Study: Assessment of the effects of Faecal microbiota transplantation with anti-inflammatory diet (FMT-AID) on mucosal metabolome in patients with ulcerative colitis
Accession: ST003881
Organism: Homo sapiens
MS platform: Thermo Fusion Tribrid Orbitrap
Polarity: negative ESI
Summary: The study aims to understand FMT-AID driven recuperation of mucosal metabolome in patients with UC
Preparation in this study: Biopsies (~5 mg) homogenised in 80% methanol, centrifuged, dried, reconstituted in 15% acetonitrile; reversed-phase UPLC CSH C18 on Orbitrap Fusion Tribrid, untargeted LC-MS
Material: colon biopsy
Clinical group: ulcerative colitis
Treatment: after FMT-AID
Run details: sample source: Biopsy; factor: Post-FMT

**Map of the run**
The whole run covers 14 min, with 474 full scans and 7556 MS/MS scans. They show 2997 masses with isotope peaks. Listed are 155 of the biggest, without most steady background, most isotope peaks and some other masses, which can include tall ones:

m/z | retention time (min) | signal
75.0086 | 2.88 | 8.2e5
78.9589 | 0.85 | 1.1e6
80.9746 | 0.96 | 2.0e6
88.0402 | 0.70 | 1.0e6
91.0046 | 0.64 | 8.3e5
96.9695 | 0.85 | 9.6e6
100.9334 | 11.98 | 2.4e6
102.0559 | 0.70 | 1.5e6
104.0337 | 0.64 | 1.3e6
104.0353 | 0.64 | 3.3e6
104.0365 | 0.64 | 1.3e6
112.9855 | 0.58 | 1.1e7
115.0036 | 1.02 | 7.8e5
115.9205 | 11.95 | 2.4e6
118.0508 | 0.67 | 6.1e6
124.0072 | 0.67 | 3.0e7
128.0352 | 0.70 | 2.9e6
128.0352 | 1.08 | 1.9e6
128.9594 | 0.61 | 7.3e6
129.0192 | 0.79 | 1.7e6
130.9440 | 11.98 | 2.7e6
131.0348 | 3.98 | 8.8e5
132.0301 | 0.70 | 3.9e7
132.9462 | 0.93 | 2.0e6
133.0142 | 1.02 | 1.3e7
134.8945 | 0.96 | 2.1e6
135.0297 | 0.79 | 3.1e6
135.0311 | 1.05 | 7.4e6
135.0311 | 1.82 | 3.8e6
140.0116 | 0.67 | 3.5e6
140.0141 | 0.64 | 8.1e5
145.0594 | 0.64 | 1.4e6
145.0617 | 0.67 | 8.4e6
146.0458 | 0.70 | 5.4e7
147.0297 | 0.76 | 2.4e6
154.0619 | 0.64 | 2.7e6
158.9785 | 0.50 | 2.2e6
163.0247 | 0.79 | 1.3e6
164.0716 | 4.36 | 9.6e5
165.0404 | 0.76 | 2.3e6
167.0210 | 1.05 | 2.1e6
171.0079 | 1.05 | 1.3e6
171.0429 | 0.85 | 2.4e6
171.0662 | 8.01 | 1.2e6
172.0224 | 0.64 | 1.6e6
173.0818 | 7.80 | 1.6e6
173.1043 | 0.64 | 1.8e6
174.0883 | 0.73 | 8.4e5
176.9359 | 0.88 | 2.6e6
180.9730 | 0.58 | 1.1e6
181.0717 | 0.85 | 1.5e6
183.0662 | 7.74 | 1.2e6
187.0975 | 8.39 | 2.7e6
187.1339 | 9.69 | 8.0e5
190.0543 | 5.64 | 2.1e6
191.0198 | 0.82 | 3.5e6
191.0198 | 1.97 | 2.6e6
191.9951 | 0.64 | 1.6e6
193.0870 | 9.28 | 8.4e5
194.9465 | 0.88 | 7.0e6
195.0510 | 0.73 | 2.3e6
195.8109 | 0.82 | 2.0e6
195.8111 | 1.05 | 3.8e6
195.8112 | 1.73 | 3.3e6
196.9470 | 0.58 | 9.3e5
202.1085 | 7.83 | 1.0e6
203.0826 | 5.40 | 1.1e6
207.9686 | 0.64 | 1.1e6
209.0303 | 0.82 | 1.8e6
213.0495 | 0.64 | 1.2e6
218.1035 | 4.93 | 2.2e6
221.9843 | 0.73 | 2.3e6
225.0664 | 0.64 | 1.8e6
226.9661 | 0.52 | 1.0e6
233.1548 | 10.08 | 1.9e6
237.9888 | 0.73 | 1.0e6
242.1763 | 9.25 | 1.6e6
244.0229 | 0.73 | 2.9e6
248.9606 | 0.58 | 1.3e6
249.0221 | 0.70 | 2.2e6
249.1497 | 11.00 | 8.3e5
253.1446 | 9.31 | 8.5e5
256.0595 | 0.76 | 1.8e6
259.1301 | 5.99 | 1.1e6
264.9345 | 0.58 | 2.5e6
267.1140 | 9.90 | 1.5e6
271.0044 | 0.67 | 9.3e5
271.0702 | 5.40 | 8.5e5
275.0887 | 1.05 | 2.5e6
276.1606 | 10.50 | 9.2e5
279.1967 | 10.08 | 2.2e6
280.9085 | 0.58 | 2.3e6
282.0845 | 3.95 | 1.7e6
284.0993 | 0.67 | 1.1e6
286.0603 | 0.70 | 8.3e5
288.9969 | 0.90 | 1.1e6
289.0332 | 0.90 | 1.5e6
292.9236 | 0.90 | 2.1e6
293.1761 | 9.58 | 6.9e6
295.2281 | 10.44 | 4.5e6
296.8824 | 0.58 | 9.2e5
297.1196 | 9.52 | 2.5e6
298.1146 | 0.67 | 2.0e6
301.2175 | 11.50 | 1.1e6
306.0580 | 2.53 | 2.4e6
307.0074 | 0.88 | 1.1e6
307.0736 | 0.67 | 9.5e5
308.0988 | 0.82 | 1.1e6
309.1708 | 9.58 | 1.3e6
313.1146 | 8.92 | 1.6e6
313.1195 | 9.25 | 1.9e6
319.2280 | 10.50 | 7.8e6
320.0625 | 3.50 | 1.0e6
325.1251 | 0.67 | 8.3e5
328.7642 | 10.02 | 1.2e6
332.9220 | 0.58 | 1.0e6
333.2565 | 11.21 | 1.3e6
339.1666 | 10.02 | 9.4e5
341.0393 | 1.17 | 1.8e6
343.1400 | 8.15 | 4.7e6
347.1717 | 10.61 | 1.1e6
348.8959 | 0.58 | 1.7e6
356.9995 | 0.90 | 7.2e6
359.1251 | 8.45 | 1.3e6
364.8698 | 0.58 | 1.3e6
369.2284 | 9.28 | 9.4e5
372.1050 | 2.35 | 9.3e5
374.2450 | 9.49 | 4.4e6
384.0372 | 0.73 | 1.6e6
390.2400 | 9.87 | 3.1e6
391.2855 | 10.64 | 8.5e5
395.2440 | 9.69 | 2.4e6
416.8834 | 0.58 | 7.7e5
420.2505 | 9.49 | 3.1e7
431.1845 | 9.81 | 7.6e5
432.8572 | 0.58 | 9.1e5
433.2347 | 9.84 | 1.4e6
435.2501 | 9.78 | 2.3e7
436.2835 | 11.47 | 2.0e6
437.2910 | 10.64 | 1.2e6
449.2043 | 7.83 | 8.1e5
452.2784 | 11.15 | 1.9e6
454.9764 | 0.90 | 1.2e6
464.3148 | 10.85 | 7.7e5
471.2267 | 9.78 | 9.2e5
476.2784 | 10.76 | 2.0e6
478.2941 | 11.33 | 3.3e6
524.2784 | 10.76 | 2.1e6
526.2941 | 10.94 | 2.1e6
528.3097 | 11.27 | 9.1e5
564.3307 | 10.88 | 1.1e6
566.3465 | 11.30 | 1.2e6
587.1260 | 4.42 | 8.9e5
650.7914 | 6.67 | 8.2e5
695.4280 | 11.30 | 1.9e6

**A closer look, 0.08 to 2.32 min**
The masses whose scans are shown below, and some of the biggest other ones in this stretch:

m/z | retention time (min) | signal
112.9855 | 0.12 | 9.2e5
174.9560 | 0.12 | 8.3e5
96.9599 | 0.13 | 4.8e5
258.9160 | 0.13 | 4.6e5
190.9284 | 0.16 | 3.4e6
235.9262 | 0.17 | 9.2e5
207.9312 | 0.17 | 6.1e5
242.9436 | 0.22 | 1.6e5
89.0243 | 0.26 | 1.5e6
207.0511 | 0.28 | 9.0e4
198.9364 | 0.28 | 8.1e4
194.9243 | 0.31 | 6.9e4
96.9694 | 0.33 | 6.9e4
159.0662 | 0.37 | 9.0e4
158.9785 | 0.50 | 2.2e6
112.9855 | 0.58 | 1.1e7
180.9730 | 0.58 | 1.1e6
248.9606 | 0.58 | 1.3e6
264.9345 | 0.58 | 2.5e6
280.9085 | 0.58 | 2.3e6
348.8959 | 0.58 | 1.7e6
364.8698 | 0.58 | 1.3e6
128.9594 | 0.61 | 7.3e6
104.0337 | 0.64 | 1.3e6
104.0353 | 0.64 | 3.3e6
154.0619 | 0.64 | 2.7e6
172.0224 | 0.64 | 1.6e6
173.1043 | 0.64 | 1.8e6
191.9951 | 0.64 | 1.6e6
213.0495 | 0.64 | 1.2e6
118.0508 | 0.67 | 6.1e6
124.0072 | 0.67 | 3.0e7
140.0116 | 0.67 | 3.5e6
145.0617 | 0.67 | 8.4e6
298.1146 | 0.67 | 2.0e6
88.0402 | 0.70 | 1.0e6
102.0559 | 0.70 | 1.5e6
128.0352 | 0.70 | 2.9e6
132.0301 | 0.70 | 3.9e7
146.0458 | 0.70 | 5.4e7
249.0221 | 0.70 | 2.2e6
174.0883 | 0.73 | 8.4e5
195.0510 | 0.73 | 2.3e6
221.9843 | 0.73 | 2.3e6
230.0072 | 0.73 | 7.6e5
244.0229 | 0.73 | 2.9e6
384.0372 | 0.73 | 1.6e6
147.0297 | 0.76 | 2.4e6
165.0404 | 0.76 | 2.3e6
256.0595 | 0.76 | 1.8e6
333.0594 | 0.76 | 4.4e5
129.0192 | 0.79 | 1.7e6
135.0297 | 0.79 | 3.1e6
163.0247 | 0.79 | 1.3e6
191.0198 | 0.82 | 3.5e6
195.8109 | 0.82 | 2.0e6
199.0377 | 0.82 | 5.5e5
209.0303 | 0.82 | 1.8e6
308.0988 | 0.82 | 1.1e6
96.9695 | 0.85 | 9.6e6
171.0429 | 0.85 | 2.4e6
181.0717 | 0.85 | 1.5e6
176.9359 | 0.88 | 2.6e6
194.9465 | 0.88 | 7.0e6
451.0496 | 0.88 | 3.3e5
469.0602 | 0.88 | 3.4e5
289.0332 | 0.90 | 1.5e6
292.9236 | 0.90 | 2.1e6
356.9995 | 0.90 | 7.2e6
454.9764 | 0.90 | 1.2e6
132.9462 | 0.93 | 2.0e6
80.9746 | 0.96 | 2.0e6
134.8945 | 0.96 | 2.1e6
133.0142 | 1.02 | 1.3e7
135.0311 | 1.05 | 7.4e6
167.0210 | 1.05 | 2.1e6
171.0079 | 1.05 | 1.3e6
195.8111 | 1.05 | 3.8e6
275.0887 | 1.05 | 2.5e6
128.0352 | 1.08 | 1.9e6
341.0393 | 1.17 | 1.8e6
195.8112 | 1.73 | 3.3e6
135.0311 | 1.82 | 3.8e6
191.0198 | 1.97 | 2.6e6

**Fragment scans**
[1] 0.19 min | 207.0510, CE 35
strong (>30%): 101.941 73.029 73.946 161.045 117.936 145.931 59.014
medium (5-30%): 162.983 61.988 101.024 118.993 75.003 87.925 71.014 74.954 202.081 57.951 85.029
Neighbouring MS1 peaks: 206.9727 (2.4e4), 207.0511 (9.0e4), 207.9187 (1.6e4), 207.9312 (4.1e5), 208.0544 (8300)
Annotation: Composition C7H11O7-; not identified further. Much of the strong signal is not assigned to this ion.

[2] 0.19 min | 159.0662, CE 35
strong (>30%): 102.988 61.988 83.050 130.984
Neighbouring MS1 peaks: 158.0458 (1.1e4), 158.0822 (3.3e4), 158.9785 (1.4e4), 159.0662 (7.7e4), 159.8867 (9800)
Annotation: Composition C7H11O4-; not identified further. This scan alone may not settle the call. Much of the strong signal is not assigned to this ion.

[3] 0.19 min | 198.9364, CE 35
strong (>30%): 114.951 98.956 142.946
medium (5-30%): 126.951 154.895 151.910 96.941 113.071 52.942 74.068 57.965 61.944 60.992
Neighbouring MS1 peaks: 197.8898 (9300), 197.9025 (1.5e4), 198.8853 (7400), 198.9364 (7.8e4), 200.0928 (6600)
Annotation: Reads as inorganic or metal-containing ion.

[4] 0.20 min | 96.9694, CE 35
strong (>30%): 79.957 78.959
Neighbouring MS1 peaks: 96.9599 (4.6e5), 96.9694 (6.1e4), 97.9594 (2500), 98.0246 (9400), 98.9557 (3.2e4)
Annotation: Reads as inorganic or metal-containing ion. The spectrum may be mixed.

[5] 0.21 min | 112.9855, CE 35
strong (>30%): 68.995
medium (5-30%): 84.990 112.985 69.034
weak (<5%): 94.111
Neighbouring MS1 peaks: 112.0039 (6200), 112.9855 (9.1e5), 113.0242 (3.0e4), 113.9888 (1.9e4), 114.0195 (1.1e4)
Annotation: [M-H]- of C2HF3O2, probably Trifluoroacetic acid, O=C(O)C(F)(F)F. Class: Carboxylic acids and derivatives.
Structure candidates for C2HF3O2 [M-H]-, most likely first:
- Trifluoroacetic acid, O=C(O)C(F)(F)F (0.81)
- other (0.19)
Assigned peaks:
- m/z 112.985 C2F3O2- precursor
- m/z 84.990 CF3O-
- m/z 68.995 CF3-

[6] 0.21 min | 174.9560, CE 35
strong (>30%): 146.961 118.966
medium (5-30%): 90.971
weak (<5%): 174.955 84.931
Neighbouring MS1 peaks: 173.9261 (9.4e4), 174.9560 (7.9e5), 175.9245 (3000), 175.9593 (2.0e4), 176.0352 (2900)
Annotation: Probably not a sample metabolite as such: calcium adduct ion, CaC3H3O6-.

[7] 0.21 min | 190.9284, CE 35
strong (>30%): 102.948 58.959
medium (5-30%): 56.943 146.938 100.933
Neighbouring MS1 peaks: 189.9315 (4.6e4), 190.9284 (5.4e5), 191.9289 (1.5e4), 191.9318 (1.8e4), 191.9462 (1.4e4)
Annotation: Reads as inorganic or metal-containing ion.

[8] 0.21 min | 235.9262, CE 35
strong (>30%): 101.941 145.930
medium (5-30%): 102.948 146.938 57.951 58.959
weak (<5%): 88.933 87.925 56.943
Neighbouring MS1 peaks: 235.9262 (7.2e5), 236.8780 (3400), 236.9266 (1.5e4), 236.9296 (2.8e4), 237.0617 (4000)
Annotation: Reads as inorganic or metal-containing ion.

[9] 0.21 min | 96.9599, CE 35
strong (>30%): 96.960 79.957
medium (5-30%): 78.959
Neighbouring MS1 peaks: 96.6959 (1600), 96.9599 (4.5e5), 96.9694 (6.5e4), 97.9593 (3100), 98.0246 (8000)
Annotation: Reads as inorganic or metal-containing ion.

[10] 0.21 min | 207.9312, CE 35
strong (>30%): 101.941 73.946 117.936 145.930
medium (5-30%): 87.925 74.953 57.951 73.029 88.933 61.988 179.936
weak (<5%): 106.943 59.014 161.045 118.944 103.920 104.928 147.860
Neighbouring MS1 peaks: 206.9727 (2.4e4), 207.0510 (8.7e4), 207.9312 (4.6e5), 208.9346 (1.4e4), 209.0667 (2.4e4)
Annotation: Reads as inorganic or metal-containing ion.

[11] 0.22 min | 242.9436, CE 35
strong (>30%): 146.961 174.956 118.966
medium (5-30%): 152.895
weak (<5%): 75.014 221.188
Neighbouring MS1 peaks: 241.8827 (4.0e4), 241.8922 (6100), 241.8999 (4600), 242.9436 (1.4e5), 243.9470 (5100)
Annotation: Reads as inorganic or metal-containing ion. This scan alone may not settle the call.

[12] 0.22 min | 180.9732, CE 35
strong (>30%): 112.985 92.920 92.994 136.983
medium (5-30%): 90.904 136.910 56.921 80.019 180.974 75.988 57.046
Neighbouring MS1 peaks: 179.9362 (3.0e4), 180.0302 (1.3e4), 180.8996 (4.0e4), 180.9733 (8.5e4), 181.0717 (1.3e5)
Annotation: [M-H+HCOONa]- of C2HF3O2, probably Trifluoroacetic acid, O=C(O)C(F)(F)F. Another ion of the same compound would help confirm this. The spectrum may be mixed.
Assigned peaks:
- m/z 180.974 C3HF3NaO4- precursor
- m/z 136.983 C2HF3NaO2-
- m/z 112.985 C2F3O2-

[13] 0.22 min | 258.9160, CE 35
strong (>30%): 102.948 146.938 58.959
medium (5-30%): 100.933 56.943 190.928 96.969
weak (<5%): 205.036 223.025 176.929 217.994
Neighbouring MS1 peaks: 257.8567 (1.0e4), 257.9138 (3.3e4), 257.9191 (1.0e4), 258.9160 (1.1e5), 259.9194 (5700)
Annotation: Reads as inorganic or metal-containing ion.

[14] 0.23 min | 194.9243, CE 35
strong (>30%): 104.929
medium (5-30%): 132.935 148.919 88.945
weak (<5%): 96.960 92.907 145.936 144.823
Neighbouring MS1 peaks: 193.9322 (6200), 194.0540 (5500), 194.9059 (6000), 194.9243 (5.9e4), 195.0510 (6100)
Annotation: Reads as inorganic or metal-containing ion.

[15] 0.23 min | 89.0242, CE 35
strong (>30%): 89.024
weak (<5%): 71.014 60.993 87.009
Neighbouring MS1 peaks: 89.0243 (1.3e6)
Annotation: [M-H]- of C3H6O3, probably Lactic acid, CC(O)C(=O)O.
Structure candidates for C3H6O3 [M-H]-, most likely first:
- Lactic acid, CC(O)C(=O)O (0.87)
- Dihydroxyacetone, O=C(CO)CO (0.06)
- other (0.07)
Assigned peaks:
- m/z 89.024 C3H5O3- precursor
- m/z 71.014 C3H3O2-
- m/z 60.993 CHO3-

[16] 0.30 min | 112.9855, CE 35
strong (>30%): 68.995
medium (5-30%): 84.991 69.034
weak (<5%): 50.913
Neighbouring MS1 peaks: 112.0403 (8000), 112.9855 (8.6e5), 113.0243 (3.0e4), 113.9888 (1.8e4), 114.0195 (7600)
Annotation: Elutes with scan 12, and together they fit one molecule, C2HF3O2, as [M-H+HCOONa]- there and [M-H]- here. [M-H]- of C2HF3O2, probably Trifluoroacetic acid, O=C(O)C(F)(F)F. Class: Carboxylic acids and derivatives.
Structure candidates for C2HF3O2 [M-H]-, most likely first:
- Trifluoroacetic acid, O=C(O)C(F)(F)F (0.81)
- other (0.19)
Assigned peaks:
- m/z 84.991 CF3O-
- m/z 68.995 CF3-

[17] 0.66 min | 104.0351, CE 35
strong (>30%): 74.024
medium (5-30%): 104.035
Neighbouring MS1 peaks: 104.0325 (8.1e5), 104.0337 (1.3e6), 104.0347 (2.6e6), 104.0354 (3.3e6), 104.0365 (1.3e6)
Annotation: SERINE, NC(CO)C(=O)O; C3H7NO3, [M-H]-. No standard was run. Class: Carboxylic acids and derivatives. The spectrum may be mixed.
Structure candidates for C3H7NO3 [M-H]-, most likely first:
- SERINE, NC(CO)C(=O)O (0.91)
- other (0.09)
Assigned peaks:
- m/z 104.035 C3H6NO3- precursor
- m/z 74.024 C2H4NO2- glycinate

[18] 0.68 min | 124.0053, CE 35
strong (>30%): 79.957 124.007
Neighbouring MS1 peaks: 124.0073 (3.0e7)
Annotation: Reads as inorganic or metal-containing ion.

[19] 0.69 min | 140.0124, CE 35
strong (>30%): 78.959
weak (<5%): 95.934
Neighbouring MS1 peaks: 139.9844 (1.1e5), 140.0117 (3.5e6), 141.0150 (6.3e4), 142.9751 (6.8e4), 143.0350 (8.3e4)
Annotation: Appears at about the same time as scan 17, and the two masses fit one molecule, C3H7NO3, as [M-H]- there and [M+Cl]- here. Going by this scan only: [M-H]- of C2H8NO4P, probably Ethanolamine phosphate, NCCOP(=O)(O)O. Class: Organic phosphoric acids and derivatives.
Structure candidates for C2H8NO4P [M-H]-, most likely first:
- Ethanolamine phosphate, NCCOP(=O)(O)O (0.85)
- other (0.15)
Assigned peaks:
- m/z 78.959 O3P- metaphosphate

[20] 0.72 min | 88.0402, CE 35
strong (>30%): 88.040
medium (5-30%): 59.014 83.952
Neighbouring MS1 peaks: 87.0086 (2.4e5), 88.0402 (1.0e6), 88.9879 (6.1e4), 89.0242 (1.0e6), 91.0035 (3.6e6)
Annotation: Composition C3H6NO2-; not identified further. May be an in-source fragment.
Assigned peaks:
- m/z 88.040 C3H6NO2- precursor
- m/z 59.014 C2H3O2-

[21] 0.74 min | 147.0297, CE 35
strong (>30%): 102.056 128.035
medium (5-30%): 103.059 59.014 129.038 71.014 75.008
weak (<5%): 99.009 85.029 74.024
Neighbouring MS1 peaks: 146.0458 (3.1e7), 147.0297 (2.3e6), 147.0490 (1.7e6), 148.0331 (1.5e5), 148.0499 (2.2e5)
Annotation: Composition C5H7O5-; not identified further. Much of the strong signal is not assigned to this ion.

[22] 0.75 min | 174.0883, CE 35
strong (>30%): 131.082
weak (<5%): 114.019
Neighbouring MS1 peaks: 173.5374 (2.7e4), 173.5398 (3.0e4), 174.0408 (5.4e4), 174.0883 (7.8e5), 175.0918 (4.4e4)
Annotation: Likely formula C6H13N3O3 ([M-H]-, ion C6H12N3O3-). Class: Carboxylic acids and derivatives.
Structure candidates for C6H13N3O3 [M-H]-, most likely first:
- Citrulline, NC(=O)NCCCC(N)C(=O)O (0.38)
- other (0.62)
Assigned peaks:
- m/z 131.082 C5H11N2O2-
- m/z 114.019 C4H4NO3-

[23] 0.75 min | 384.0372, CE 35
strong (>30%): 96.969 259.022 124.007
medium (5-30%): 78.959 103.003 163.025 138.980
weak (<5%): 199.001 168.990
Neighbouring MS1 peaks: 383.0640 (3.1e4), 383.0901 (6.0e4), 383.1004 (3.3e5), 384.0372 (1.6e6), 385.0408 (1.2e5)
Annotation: Tentative composition C8H19NO12PS-. Another ion of the same compound would help confirm this.
Assigned peaks:
- m/z 259.022 C6H12O9P-
- m/z 163.025 C5H7O6-
- m/z 138.980 C2H4O5P-
- m/z 124.007 C2H6NO3S-
- m/z 103.003 C3H3O4-
- m/z 96.969 H2O4P-
- m/z 78.959 O3P-

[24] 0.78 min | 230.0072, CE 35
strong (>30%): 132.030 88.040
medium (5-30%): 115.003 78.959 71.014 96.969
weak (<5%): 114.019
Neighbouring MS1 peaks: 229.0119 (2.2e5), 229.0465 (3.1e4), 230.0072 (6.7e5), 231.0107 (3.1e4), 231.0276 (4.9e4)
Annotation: Likely formula C4H10NO8P ([M-H]-, ion C4H9NO8P-). Class: Carboxylic acids and derivatives.
Structure candidates for C4H10NO8P [M-H]-, most likely first:
- 2-amino-3,4-dihydroxy-4-phosphonooxybutanoic acid, NC(C(=O)O)C(O)C(O)OP(=O)(O)O (0.28)
- NC(CC(O)(O)OP(=O)(O)O)C(=O)O (in silico) (0.08)
- other (0.64)
Assigned peaks:
- m/z 132.030 C4H6NO4-
- m/z 115.003 C4H3O4-
- m/z 96.969 H2O4P-
- m/z 88.040 C3H6NO2-
- m/z 78.959 O3P-
- m/z 71.014 C3H3O2-

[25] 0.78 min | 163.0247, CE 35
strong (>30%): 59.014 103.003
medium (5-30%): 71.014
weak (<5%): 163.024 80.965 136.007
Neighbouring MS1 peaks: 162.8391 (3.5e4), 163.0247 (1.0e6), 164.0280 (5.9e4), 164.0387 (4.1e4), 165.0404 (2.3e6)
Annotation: Composition C5H7O6-; not identified further.
Assigned peaks:
- m/z 163.024 C5H7O6- precursor
- m/z 103.003 C3H3O4-
- m/z 71.014 C3H3O2-
- m/z 59.014 C2H3O2-

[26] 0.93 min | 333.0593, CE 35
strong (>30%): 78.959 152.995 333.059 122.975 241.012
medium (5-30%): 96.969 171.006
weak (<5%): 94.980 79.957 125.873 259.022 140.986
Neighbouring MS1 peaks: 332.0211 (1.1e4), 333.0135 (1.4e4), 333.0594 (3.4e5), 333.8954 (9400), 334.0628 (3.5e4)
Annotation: Likely formula C9H19O11P ([M-H]-, ion C9H18O11P-).
Structure candidates for C9H19O11P [M-H]-, most likely first:
- Glycerylphosphoinositol, O=P(O)(OCC(O)CO)OC1C(O)C(O)C(O)C(O)C1O (0.49)
- O=P(O)(OCC(O)CO)OC1OC(CO)C(O)C(O)C1O (0.07)
- O=P(O)(OC(CO)CO)OC1C(O)C(O)C(O)C(O)C1O (in silico) (0.03)
- other (0.41)
Assigned peaks:
- m/z 333.059 C9H18O11P- precursor
- m/z 241.012 C6H10O8P-
- m/z 171.006 C3H8O6P-
- m/z 152.995 C3H6O5P-
- m/z 96.969 H2O4P-
- m/z 78.959 O3P-

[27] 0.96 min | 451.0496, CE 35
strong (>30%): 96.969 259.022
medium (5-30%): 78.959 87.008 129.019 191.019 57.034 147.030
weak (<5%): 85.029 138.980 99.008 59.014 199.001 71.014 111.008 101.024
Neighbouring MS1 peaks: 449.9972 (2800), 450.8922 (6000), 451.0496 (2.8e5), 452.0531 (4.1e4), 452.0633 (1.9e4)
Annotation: Likely formula C12H21O16P ([M-H]-, ion C12H20O16P-). Class: Organooxygen compounds.
Structure candidates for C12H21O16P [M-H]-, most likely first:
- O=CC(O)C(O)C(O)C(O)COP(=O)(O)OC(C(=O)O)C(O)C(O)C(O)C(=O)O (0.17)
- O=C(O)C(O)C(O)C(OC1OC(COP(=O)(O)O)C(O)C(O)C1O)C(O)C(=O)O (in silico) (0.04)
- other (0.79)
Assigned peaks:
- m/z 259.022 C6H12O9P-
- m/z 191.019 C6H7O7-
- m/z 147.030 C5H7O5-
- m/z 138.980 C2H4O5P-
- m/z 129.019 C5H5O4-
- m/z 96.969 H2O4P-
- m/z 87.008 C3H3O3-
- m/z 85.029 C4H5O2-
- m/z 78.959 O3P-
- m/z 57.034 C3H5O-

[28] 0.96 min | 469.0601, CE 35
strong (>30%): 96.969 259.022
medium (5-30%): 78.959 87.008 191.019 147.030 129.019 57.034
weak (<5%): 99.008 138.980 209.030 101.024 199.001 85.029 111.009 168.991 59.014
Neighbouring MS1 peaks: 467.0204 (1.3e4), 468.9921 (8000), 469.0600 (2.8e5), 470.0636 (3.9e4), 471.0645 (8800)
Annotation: Composition C12H22O17P-; not identified further. Another ion of the same compound would help confirm this.
Assigned peaks:
- m/z 259.022 C6H12O9P-
- m/z 209.030 C6H9O8-
- m/z 191.019 C6H7O7-
- m/z 147.030 C5H7O5-
- m/z 138.980 C2H4O5P-
- m/z 129.019 C5H5O4-
- m/z 99.008 C4H3O3-
- m/z 96.969 H2O4P-
- m/z 87.008 C3H3O3-
- m/z 78.959 O3P-
- m/z 57.034 C3H5O-

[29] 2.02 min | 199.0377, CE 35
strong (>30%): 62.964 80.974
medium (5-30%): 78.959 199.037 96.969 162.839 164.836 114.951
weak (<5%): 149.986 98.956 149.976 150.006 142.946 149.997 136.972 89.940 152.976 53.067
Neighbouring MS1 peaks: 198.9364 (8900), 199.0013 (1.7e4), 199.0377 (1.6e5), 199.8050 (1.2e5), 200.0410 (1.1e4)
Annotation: Likely formula C5H13O6P ([M-H]-, ion C5H12O6P-).
Structure candidates for C5H13O6P [M-H]-, most likely first:
- OCC(CO)(CO)COP(O)O (0.18)
- [(2R,3S)-2,3,4-trihydroxypentyl] dihydrogen phosphite, CC(O)C(O)C(O)COP(O)O (0.06)
- other (0.76)
Assigned peaks:
- m/z 199.037 C5H12O6P- precursor
- m/z 96.969 H2O4P-
- m/z 80.974 H2O3P-
- m/z 78.959 O3P-

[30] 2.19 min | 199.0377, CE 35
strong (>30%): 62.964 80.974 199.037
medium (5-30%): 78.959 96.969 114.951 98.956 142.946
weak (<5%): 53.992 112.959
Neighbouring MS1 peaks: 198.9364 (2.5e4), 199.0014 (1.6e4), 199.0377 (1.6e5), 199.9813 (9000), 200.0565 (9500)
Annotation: Composition C5H12O6P-; not identified further. This scan alone may not settle the call.
Assigned peaks:
- m/z 199.037 C5H12O6P- precursor
- m/z 96.969 H2O4P-
- m/z 80.974 H2O3P-
- m/z 78.959 O3P-

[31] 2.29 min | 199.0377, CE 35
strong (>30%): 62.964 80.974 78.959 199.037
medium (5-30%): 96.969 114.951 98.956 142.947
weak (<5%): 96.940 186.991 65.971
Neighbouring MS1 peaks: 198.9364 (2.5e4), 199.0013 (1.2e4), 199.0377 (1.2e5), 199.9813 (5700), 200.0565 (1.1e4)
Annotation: Composition C5H12O6P-; not identified further. This scan alone may not settle the call.
Assigned peaks:
- m/z 199.037 C5H12O6P- precursor
- m/z 96.969 H2O4P-
- m/z 80.974 H2O3P-
- m/z 78.959 O3P-

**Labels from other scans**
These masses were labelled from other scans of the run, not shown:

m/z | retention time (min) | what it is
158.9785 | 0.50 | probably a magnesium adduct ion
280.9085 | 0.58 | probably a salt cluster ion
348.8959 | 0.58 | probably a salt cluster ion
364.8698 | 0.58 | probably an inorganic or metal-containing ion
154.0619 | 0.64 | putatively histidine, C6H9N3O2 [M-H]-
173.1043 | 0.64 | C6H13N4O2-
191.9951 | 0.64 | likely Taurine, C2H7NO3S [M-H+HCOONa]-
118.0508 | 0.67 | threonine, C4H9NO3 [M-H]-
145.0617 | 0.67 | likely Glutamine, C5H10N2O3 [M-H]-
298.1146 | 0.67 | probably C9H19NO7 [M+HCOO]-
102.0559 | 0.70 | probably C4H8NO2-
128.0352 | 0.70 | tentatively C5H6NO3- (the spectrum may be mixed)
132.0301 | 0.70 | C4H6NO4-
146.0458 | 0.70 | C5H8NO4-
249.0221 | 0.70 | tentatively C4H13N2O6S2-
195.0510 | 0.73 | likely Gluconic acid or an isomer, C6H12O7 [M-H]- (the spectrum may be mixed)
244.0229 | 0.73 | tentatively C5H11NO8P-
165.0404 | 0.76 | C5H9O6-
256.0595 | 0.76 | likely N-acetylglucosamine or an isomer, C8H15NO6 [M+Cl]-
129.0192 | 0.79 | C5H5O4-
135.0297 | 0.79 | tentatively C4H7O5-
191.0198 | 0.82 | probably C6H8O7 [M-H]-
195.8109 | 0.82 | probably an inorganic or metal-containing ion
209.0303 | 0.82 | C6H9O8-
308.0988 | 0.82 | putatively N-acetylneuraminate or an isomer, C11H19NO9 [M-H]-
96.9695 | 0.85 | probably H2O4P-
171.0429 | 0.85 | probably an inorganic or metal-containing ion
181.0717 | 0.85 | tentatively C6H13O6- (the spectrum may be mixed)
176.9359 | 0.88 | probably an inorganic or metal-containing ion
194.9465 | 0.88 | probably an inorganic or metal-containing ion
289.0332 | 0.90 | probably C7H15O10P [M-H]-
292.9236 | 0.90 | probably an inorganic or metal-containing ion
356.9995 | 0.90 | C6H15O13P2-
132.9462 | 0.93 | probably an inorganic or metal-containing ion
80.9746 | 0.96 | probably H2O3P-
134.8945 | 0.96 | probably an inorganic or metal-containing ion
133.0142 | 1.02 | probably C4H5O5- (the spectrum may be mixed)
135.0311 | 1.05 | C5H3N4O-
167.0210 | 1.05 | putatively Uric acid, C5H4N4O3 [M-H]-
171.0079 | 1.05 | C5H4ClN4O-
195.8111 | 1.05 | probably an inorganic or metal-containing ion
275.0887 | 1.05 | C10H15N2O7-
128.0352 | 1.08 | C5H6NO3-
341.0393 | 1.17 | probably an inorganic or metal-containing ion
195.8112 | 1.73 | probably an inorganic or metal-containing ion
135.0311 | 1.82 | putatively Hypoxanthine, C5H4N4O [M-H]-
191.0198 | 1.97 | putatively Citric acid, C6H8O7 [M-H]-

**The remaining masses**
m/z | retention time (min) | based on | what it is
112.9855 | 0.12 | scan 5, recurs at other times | likely Trifluoroacetic acid, C2HF3O2 [M-H]-, usually a lab contaminant (perhaps background, or a peak's tail)
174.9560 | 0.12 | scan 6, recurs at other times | probably a calcium adduct ion (perhaps background, or a peak's tail)
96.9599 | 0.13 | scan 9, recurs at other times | probably an inorganic or metal-containing ion (perhaps background, or a peak's tail)
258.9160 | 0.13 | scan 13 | probably an inorganic or metal-containing ion
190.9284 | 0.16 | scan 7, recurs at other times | probably an inorganic or metal-containing ion (perhaps background, or a peak's tail)
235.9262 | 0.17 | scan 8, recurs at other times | probably an inorganic or metal-containing ion (perhaps background, or a peak's tail)
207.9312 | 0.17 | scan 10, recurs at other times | probably an inorganic or metal-containing ion (perhaps background, or a peak's tail)
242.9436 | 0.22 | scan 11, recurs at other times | probably an inorganic or metal-containing ion (perhaps background, or a peak's tail)
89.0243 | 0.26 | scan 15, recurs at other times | likely Lactic acid, C3H6O3 [M-H]- (perhaps background, or a peak's tail)
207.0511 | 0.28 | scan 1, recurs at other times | probably C7H11O7- (the spectrum may be mixed) (perhaps background, or a peak's tail)
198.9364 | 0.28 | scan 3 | probably an inorganic or metal-containing ion
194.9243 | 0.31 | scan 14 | probably an inorganic or metal-containing ion
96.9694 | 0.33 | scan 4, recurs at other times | probably an inorganic or metal-containing ion (perhaps background, or a peak's tail)
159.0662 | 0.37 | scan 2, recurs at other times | probably C7H11O4- (the spectrum may be mixed) (perhaps background, or a peak's tail)
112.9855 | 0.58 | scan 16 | likely Trifluoroacetic acid, C2HF3O2 [M-H]-, usually a lab contaminant
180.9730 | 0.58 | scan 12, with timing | probably [M-H+HCOONa]- of the molecule that gives 112.9855 (likely Trifluoroacetic acid), usually a lab contaminant
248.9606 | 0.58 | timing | probably [2M+Na-2H]- of the molecule that gives 112.9855 (likely Trifluoroacetic acid), usually a lab contaminant
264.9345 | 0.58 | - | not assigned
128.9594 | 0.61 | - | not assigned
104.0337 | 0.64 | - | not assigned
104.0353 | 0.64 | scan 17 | SERINE, C3H7NO3 [M-H]- (the spectrum may be mixed)
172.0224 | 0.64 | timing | probably [M-H+HCOONa]- of the molecule that gives 104.0353 (SERINE)
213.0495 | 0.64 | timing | probably [M-H+HCOONa]- of the molecule that gives 145.0617 (likely Glutamine)
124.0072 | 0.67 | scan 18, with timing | probably [M-H]- of the molecule that gives 191.9951 (likely Taurine)
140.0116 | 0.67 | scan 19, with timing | likely Ethanolamine phosphate, C2H8NO4P [M-H]-, though it may just be [M+Cl]- of the molecule that gives 104.0353 (SERINE)
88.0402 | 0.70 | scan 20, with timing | C3H6NO2-, probably an in-source fragment of the molecule that gives 230.0072 (C4H10NO8P)
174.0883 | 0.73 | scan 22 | probably C6H13N3O3 [M-H]-
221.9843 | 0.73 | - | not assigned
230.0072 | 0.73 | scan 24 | probably C4H10NO8P [M-H]-
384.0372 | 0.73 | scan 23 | tentatively C8H19NO12PS-
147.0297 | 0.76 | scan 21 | probably C5H7O5- (the spectrum may be mixed)
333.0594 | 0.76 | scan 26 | probably C9H19O11P [M-H]-
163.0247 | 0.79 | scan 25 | C5H7O6-
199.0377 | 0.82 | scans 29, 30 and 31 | probably C5H13O6P [M-H]-
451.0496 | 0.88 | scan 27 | probably C12H21O16P [M-H]-
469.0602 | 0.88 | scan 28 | probably C12H22O17P-
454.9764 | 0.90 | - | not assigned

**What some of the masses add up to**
- At 0.58 min, 3 masses probably come from one molecule, likely Trifluoroacetic acid (C2HF3O2), usually a lab contaminant: 112.9855 [M-H]-, 180.9730 [M-H+HCOONa]- and 248.9606 [2M+Na-2H]-.
- At 0.64 min, 2 masses probably come from one molecule, SERINE (C3H7NO3): 104.0353 [M-H]- and 172.0224 [M-H+HCOONa]-.
- At 0.64 min, 2 masses probably come from one molecule, likely Taurine (C2H7NO3S): 191.9951 [M-H+HCOONa]- and 124.0072 [M-H]-.
- At 0.67 min, 2 masses probably come from one molecule, likely Glutamine (C5H10N2O3): 145.0617 [M-H]- and 213.0495 [M-H+HCOONa]-.
- At 0.73 min, 2 masses probably come from one molecule, C4H10NO8P: 230.0072 [M-H]- and 88.0402 fragment.